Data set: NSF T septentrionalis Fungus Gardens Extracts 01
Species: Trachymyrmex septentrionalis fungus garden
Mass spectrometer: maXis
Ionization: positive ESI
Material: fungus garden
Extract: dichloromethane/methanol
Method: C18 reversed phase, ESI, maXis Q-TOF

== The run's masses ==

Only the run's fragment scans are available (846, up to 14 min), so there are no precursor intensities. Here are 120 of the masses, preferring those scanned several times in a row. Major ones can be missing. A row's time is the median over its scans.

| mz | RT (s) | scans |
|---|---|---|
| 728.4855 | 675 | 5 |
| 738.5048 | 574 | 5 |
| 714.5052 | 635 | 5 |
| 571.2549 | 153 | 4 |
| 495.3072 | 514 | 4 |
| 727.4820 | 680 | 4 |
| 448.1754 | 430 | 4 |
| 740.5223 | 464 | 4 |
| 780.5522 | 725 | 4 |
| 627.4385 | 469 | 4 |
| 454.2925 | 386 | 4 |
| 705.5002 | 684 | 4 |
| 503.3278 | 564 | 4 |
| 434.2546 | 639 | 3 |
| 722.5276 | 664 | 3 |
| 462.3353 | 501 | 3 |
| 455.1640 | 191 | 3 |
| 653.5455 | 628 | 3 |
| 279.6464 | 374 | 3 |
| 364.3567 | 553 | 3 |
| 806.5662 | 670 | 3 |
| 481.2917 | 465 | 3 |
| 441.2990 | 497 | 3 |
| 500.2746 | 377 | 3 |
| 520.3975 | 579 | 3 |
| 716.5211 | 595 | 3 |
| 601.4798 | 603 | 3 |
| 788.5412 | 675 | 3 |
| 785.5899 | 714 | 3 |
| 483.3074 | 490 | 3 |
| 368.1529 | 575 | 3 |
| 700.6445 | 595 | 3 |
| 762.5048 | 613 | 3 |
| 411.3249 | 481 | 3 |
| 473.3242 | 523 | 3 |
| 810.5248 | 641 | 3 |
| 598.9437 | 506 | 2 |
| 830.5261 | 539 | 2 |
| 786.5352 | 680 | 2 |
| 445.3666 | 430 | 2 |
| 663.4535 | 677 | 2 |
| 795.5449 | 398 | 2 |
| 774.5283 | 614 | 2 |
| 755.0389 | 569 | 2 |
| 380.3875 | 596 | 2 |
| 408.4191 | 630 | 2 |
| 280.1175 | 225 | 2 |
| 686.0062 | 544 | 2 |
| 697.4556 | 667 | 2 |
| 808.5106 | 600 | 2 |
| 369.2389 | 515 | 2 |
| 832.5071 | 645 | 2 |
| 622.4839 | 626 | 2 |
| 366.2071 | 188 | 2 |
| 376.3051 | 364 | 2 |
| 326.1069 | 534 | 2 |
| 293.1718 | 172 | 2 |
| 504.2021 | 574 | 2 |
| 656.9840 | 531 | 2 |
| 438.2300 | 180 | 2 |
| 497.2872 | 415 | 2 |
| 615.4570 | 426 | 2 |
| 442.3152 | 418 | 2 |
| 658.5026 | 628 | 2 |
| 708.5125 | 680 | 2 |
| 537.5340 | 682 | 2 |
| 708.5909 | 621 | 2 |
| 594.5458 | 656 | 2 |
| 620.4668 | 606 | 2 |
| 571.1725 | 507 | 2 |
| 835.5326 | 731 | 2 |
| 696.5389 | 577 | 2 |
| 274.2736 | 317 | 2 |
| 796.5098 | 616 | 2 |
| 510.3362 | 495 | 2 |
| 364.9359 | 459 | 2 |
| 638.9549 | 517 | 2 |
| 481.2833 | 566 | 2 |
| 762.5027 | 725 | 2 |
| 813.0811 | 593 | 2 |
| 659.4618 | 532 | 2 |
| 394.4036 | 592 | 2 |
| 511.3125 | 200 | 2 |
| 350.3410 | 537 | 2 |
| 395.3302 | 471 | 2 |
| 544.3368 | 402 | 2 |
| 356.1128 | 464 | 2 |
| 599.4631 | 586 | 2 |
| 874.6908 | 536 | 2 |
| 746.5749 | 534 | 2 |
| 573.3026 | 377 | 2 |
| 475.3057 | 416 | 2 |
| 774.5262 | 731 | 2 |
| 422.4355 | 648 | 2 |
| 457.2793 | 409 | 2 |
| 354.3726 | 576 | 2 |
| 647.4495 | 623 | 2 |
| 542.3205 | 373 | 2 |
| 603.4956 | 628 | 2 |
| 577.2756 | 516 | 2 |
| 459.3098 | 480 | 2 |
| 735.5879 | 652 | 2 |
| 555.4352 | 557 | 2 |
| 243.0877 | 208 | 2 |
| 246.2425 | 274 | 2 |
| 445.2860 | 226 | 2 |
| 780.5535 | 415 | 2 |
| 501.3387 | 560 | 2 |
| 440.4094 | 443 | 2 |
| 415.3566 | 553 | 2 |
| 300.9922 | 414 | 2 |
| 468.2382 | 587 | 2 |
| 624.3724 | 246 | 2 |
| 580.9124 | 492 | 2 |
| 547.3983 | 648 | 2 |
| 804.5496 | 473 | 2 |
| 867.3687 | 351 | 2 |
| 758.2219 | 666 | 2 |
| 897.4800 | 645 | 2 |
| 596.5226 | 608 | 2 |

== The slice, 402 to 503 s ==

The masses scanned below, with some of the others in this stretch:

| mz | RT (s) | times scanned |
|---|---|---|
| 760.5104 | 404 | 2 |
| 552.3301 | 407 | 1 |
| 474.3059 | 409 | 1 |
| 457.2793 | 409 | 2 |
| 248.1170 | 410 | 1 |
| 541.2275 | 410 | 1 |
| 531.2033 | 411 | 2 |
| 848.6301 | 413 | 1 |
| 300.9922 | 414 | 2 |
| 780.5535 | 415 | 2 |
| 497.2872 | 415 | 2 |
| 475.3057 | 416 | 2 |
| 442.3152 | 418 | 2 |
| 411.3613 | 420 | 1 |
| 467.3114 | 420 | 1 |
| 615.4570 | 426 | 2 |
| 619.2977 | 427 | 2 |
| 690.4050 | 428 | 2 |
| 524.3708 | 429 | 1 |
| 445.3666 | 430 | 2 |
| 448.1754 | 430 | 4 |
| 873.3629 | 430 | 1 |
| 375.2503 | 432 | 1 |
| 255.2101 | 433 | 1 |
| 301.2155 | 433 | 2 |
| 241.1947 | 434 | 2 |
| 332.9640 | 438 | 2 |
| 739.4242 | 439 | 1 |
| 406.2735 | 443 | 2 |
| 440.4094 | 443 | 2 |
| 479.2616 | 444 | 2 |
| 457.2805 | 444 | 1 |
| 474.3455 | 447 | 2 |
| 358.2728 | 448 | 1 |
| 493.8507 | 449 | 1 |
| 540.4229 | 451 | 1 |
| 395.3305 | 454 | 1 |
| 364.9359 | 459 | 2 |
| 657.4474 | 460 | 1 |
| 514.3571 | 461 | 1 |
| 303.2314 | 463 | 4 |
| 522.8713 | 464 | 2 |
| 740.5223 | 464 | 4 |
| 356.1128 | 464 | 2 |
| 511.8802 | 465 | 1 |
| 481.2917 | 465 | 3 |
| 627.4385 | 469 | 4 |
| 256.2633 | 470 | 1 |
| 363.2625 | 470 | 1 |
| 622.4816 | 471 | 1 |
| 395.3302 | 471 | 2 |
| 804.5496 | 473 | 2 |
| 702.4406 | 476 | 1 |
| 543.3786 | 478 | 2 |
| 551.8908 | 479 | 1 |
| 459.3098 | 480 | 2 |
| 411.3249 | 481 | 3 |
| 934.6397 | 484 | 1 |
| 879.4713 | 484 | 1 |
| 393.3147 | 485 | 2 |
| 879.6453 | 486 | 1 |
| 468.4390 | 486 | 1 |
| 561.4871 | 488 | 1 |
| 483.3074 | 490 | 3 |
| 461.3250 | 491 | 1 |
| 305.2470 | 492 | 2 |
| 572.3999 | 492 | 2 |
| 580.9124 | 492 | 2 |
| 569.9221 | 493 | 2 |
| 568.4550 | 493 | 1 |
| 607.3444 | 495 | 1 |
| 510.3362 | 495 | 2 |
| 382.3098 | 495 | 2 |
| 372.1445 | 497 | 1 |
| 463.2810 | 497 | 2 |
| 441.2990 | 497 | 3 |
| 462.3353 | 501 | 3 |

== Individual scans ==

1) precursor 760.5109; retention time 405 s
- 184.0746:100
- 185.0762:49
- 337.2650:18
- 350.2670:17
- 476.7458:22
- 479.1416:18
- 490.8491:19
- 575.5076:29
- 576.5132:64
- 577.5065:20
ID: Probably PS 34:2, C40H74NO10P, as [M+H]+.

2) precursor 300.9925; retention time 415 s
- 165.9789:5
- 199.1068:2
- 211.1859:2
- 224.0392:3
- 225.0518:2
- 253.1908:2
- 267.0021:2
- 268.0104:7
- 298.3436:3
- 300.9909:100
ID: Composition C14H9N2S3+; not identified further. This scan alone may not settle the call.

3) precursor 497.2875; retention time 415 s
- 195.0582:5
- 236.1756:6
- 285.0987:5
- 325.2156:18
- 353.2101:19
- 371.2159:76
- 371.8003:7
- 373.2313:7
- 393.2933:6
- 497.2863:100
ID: Ion formula probably C28H42NaO6+. This scan alone may not settle the call.

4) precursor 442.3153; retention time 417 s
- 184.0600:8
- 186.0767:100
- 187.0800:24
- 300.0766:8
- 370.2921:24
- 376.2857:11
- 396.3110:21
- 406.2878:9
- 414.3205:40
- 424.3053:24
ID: Ion formula probably C24H44NO6+. Confidence 0.85.
Fragment ions: 184.0600: C8H10NO4+ | 186.0767: C8H12NO4+ | 376.2857: C23H38NO3+ | 396.3110: C23H42NO4+ (loss of CH2O2) | 414.3205: C23H44NO5+ (loss of CO) | 424.3053: C24H42NO5+ (loss of H2O)

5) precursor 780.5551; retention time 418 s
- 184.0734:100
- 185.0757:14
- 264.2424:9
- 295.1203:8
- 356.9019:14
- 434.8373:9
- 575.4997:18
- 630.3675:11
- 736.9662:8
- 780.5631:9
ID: Probably PC 36:5, C44H78NO8P, as [M+H]+. Confidence 0.76.
Fragment ions: 184.0734: C5H15NO4P+

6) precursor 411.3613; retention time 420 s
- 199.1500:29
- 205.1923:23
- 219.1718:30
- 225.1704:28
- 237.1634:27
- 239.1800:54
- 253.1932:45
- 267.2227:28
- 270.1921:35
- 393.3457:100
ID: Ion formula probably C29H47O+. Much of the strong signal is not assigned to this ion.

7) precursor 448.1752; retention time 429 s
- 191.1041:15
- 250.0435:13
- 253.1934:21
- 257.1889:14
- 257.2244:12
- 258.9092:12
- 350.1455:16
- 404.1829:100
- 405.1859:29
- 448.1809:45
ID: Ion formula probably C24H27NNaO6+. This scan alone may not settle the call. Confidence 0.74.
Fragment ions: 191.1041: C10H16NaO2+ | 250.0435: C10H11NaO6+• | 257.1889: C18H25O+ | 404.1829: C23H27NNaO4+ (loss of CO2)

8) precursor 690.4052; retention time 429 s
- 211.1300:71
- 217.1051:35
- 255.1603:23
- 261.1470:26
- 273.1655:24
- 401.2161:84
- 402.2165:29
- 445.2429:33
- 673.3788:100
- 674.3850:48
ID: Composition C34H60NO13+; not identified further. This scan alone may not settle the call. Confidence 0.95.
Fragment ions: 255.1603: C17H21NO+• | 401.2161: C20H33O8+ | 445.2429: C22H37O9+ | 673.3788: C34H57O13+ (loss of NH3)

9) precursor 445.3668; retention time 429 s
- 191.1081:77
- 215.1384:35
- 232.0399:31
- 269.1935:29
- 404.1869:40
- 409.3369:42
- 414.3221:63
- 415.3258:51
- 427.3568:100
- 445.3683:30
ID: Ion formula probably C29H49O3+. Much of the strong signal is not assigned to this ion.

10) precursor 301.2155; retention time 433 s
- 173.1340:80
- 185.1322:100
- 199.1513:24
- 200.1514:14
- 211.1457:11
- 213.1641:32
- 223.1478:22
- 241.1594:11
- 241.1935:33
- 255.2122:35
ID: Composition C20H29O2+; not identified further. This scan alone may not settle the call.

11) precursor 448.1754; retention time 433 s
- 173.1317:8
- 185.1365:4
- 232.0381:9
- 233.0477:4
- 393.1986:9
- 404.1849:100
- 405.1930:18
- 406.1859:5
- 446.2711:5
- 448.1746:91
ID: Precursor loses CO2 to 404.1849.

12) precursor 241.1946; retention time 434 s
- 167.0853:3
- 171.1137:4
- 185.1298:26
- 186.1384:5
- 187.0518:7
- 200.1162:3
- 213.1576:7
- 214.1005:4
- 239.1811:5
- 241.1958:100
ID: Composition C18H25+; not identified further. This scan alone may not settle the call.

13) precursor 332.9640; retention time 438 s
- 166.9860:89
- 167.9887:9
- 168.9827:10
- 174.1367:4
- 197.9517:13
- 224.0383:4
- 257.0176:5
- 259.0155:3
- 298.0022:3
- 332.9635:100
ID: Reads as inorganic or metal-containing ion. This scan alone may not settle the call. Confidence 0.72.

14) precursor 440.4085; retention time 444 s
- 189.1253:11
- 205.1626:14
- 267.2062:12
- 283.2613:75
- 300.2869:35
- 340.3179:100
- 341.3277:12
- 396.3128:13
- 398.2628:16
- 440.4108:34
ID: Ion formula probably C27H54NO3+. This scan alone may not settle the call.

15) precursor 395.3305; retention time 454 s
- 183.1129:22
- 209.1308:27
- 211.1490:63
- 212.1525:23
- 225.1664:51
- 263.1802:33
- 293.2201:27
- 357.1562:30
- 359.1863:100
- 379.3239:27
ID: Ion formula probably C28H43O+. This scan alone may not settle the call. Much of the strong signal is not assigned to this ion.

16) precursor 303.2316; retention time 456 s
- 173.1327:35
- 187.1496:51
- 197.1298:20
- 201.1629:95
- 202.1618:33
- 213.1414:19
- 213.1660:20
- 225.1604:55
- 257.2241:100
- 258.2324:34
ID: C20H31O2+; most likely C20H30O2 as [M+H]+. No structure assigned.

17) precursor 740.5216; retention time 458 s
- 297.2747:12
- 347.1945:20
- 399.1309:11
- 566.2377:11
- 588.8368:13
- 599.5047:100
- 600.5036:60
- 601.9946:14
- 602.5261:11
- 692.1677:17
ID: Composition C41H75NO8P+; not identified further. Confidence 1.00. Likely class: Glycerophospholipids.
Fragment ions: 599.5047: C39H67O4+

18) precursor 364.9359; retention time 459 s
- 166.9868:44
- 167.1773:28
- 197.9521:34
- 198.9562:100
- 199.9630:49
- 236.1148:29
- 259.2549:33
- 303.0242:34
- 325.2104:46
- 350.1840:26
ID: Reads as inorganic or metal-containing ion. This scan alone may not settle the call. Confidence 0.78.

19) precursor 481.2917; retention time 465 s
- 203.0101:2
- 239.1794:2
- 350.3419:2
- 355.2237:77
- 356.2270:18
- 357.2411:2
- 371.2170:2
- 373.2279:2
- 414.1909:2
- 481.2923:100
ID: C28H42NaO5+; most likely C28H42O5 as [M+Na]+. No structure assigned. Confidence 0.81. Likely class: Prenol lipids.
Chance of each structure for C28H42O5 [M+Na]+: 0.41 Chaxine B, CC(C)C(C)C=CC(C)C1CCC2C(=CC(=O)OC3(C)CCC(O)CC3=O)C(=O)CCC21C | 0.04 CC(C)C(C)C=CC(C)C1CCC2C(=CC(=O)OC3CCC(C)(O)C(=O)C3)C(=O)CCC21C | 0.55 not listed
Fragment ions: 355.2237: C21H32NaO3+ | 481.2923: C28H42NaO5+ precursor

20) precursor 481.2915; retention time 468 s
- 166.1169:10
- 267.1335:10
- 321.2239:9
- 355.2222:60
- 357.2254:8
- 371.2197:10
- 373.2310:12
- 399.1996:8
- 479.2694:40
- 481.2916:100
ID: Ion formula probably C28H42NaO5+. This scan alone may not settle the call.

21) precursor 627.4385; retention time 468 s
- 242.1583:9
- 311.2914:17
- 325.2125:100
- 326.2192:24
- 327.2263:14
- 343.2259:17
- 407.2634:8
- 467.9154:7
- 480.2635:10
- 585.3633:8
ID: Ion formula probably C40H60NaO4+. Confidence 0.81.
Fragment ions: 325.2125: C20H30NaO2+ | 343.2259: C22H31O3+

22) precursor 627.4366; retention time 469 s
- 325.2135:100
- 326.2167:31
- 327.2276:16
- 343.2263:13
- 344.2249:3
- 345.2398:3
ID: Composition C40H60NaO4+; not identified further. Confidence 0.98. Likely class: Prenol lipids.
Fragment ions: 325.2135: C20H30NaO2+ | 327.2276: C20H32NaO2+ | 343.2263: C22H31O3+

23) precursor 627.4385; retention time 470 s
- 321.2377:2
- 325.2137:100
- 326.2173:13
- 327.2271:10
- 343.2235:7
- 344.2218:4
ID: Ion formula probably C40H60NaO4+. This scan alone may not settle the call. Confidence 0.80.
Fragment ions: 325.2137: C20H30NaO2+ | 343.2235: C20H32NaO3+

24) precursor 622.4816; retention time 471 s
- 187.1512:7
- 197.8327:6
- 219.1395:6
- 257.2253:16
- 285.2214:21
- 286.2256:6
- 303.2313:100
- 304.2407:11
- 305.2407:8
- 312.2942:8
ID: Composition C40H64NO4+; not identified further. Confidence 0.92.
Fragment ions: 257.2253: C19H29+ | 285.2214: C20H29O+ | 303.2313: C20H31O2+ | 304.2407: C20H32O2+•

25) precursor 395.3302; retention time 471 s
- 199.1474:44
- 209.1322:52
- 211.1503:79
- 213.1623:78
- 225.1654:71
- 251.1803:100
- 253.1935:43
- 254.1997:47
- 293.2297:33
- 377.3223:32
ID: Ion formula probably C28H43O+. This scan alone may not settle the call. Much of the strong signal is not assigned to this ion.

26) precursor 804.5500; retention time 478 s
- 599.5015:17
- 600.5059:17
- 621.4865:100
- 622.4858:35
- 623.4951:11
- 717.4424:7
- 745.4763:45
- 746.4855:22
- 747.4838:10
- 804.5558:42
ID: A weak lead: PC 36:4, C44H80NO8P, [M+Na]+. Confidence 0.54.
Fragment ions: 600.5059: C33H72NNaO4P+ | 717.4424: C39H67NaO8P+ (loss of C5H13N) | 745.4763: C41H71NaO8P+ (loss of C3H9N) | 746.4855: C41H72NaO8P+• | 747.4838: C40H71NNaO8P+• | 804.5558: C44H80NNaO8P+ precursor

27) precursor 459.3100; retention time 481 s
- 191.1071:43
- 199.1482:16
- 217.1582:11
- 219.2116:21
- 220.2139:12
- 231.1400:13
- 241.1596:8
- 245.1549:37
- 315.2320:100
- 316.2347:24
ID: Composition C28H43O5+; not identified further. This scan alone may not settle the call. Confidence 0.93.
Chance of each structure for C28H42O5 [M+H]+: 0.12 Chaxine B, CC(C)C(C)C=CC(C)C1CCC2C(=CC(=O)OC3(C)CCC(O)CC3=O)C(=O)CCC21C | 0.03 CC(C)C(C)C=CC(C)C1CCC2C(=CC(=O)OC3CCC(C)(O)C(=O)C3)C(=O)CCC21C | 0.85 not listed
Fragment ions: 191.1071: C12H15O2+ | 199.1482: C15H19+ | 217.1582: C15H21O+ | 241.1596: C17H21O+ | 315.2320: C21H31O2+

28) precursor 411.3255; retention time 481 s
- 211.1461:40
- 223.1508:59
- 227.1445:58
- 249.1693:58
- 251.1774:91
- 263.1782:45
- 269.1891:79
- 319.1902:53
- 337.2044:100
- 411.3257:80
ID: Ion formula probably C28H43O2+. Much of the strong signal is not assigned to this ion.

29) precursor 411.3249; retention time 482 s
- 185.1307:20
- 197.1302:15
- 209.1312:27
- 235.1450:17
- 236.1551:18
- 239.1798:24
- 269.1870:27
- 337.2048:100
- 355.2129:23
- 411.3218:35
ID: Ion formula probably C28H43O2+. Much of the strong signal is not assigned to this ion.

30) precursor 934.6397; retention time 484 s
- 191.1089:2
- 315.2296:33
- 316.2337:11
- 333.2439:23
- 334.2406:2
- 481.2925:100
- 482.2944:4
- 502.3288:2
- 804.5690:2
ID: C56H88NO10+; most likely C28H42O5 as [2M+NH4]+. No structure assigned. This ion alone may not settle the call. Confidence 0.82.
Fragment ions: 333.2439: C24H31N+• | 481.2925: C30H41O5+

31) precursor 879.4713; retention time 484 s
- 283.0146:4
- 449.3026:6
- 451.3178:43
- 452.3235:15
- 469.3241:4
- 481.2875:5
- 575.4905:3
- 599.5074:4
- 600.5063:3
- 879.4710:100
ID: Ion formula probably C46H71O16+.

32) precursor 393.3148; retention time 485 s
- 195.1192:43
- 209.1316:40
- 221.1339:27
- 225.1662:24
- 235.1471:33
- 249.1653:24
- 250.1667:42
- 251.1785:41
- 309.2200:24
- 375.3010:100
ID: Ion formula probably C28H41O+. Much of the strong signal is not assigned to this ion.

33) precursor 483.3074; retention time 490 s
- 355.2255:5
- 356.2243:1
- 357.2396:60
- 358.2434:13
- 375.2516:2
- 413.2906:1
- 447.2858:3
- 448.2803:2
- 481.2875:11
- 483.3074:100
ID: Ion formula probably C28H44NaO5+. Confidence 0.66.
Chance of each structure for C28H44O5 [M+Na]+: 0.23 Chaxine D, CC(C)C(C)CCC(C)C1CCC2C(=CC(=O)OC3(C)CCC(O)CC3=O)C(=O)CCC21C | 0.77 not listed
Fragment ions: 357.2396: C21H34NaO3+ | 483.3074: C28H44NaO5+ precursor

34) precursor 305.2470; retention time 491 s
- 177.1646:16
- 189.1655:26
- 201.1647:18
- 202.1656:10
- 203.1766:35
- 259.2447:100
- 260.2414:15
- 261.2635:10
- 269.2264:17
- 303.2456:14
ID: Composition C20H33O2+; not identified further. This scan alone may not settle the call.

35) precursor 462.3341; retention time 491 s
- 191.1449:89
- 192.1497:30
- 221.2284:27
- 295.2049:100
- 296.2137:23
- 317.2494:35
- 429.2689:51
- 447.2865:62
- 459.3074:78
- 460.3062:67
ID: Ion formula probably C31H44NO2+. This scan alone may not settle the call.

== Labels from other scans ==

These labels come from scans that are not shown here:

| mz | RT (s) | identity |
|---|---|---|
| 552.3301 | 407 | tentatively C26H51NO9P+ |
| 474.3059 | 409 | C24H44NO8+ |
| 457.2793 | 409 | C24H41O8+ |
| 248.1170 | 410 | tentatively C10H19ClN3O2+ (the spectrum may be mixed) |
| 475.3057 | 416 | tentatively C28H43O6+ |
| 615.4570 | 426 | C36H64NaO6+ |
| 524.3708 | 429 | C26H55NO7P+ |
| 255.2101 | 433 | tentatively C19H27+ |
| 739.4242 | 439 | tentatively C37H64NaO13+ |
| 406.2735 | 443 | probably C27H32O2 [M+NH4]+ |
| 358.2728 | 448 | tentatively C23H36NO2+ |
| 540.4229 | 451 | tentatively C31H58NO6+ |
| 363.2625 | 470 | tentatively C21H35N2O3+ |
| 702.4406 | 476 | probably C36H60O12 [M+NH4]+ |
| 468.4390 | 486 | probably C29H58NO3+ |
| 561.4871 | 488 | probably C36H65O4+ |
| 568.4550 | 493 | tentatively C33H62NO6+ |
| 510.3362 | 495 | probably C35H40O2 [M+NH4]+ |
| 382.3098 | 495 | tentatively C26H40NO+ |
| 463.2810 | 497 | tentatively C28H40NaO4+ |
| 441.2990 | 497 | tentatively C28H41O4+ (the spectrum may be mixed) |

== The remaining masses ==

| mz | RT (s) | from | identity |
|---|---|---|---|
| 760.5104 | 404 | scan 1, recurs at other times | likely PS 34:2, C40H74NO10P [M+H]+ (perhaps background, or a peak's tail) |
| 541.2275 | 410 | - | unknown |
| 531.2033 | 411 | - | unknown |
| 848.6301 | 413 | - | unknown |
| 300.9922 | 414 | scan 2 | probably C14H9N2S3+ |
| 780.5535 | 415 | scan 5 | likely PC 36:5, C44H78NO8P [M+H]+ |
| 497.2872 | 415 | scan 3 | tentatively C28H42NaO6+ |
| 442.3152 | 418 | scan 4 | tentatively C24H44NO6+ |
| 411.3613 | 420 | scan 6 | tentatively C29H47O+ (the spectrum may be mixed) |
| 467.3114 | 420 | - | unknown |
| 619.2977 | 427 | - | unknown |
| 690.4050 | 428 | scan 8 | probably C34H60NO13+ |
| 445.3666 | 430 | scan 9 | tentatively C29H49O3+ (the spectrum may be mixed) |
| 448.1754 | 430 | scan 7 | tentatively C24H27NNaO6+ |
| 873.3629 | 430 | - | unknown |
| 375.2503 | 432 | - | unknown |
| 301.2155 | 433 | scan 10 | probably C20H29O2+ |
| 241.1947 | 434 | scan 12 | probably C18H25+ |
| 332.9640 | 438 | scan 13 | probably an inorganic or metal-containing ion |
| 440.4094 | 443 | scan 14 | tentatively C27H54NO3+ |
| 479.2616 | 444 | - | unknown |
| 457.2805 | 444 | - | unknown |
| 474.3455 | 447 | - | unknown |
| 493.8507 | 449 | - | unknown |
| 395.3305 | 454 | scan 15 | tentatively C28H43O+ (the spectrum may be mixed) |
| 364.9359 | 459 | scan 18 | probably an inorganic or metal-containing ion |
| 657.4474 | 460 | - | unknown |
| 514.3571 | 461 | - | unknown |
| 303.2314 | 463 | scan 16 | probably C20H30O2 [M+H]+ |
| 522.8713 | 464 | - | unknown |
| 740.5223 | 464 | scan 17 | C41H75NO8P+ |
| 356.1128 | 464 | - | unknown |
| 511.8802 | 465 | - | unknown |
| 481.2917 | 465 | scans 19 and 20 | probably C28H42O5 [M+Na]+ |
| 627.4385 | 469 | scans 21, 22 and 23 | tentatively C40H60NaO4+ |
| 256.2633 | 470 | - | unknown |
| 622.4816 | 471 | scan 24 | C40H64NO4+ |
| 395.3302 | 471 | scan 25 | tentatively C28H43O+ (the spectrum may be mixed) |
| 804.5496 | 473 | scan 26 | tentatively PC 36:4, C44H80NO8P [M+Na]+ |
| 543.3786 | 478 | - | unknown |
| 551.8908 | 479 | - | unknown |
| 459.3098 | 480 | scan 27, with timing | probably [M+H]+ of the molecule that gives 934.6397 (C28H42O5) |
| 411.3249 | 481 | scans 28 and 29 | tentatively C28H43O2+ (the spectrum may be mixed) |
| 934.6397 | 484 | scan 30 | probably C28H42O5 [2M+NH4]+ |
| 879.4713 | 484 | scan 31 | tentatively C46H71O16+ |
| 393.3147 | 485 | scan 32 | tentatively C28H41O+ (the spectrum may be mixed) |
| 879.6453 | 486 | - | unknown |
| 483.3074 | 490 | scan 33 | tentatively C28H44NaO5+ |
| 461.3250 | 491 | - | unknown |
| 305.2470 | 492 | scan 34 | probably C20H33O2+ |
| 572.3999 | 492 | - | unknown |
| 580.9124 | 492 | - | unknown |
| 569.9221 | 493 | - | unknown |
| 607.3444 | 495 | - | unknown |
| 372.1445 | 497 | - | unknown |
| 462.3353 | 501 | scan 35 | tentatively C31H44NO2+ |

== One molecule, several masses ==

- At 484 s, 2 masses probably come from one molecule, C28H42O5: 934.6397 [2M+NH4]+ and 459.3098 [M+H]+.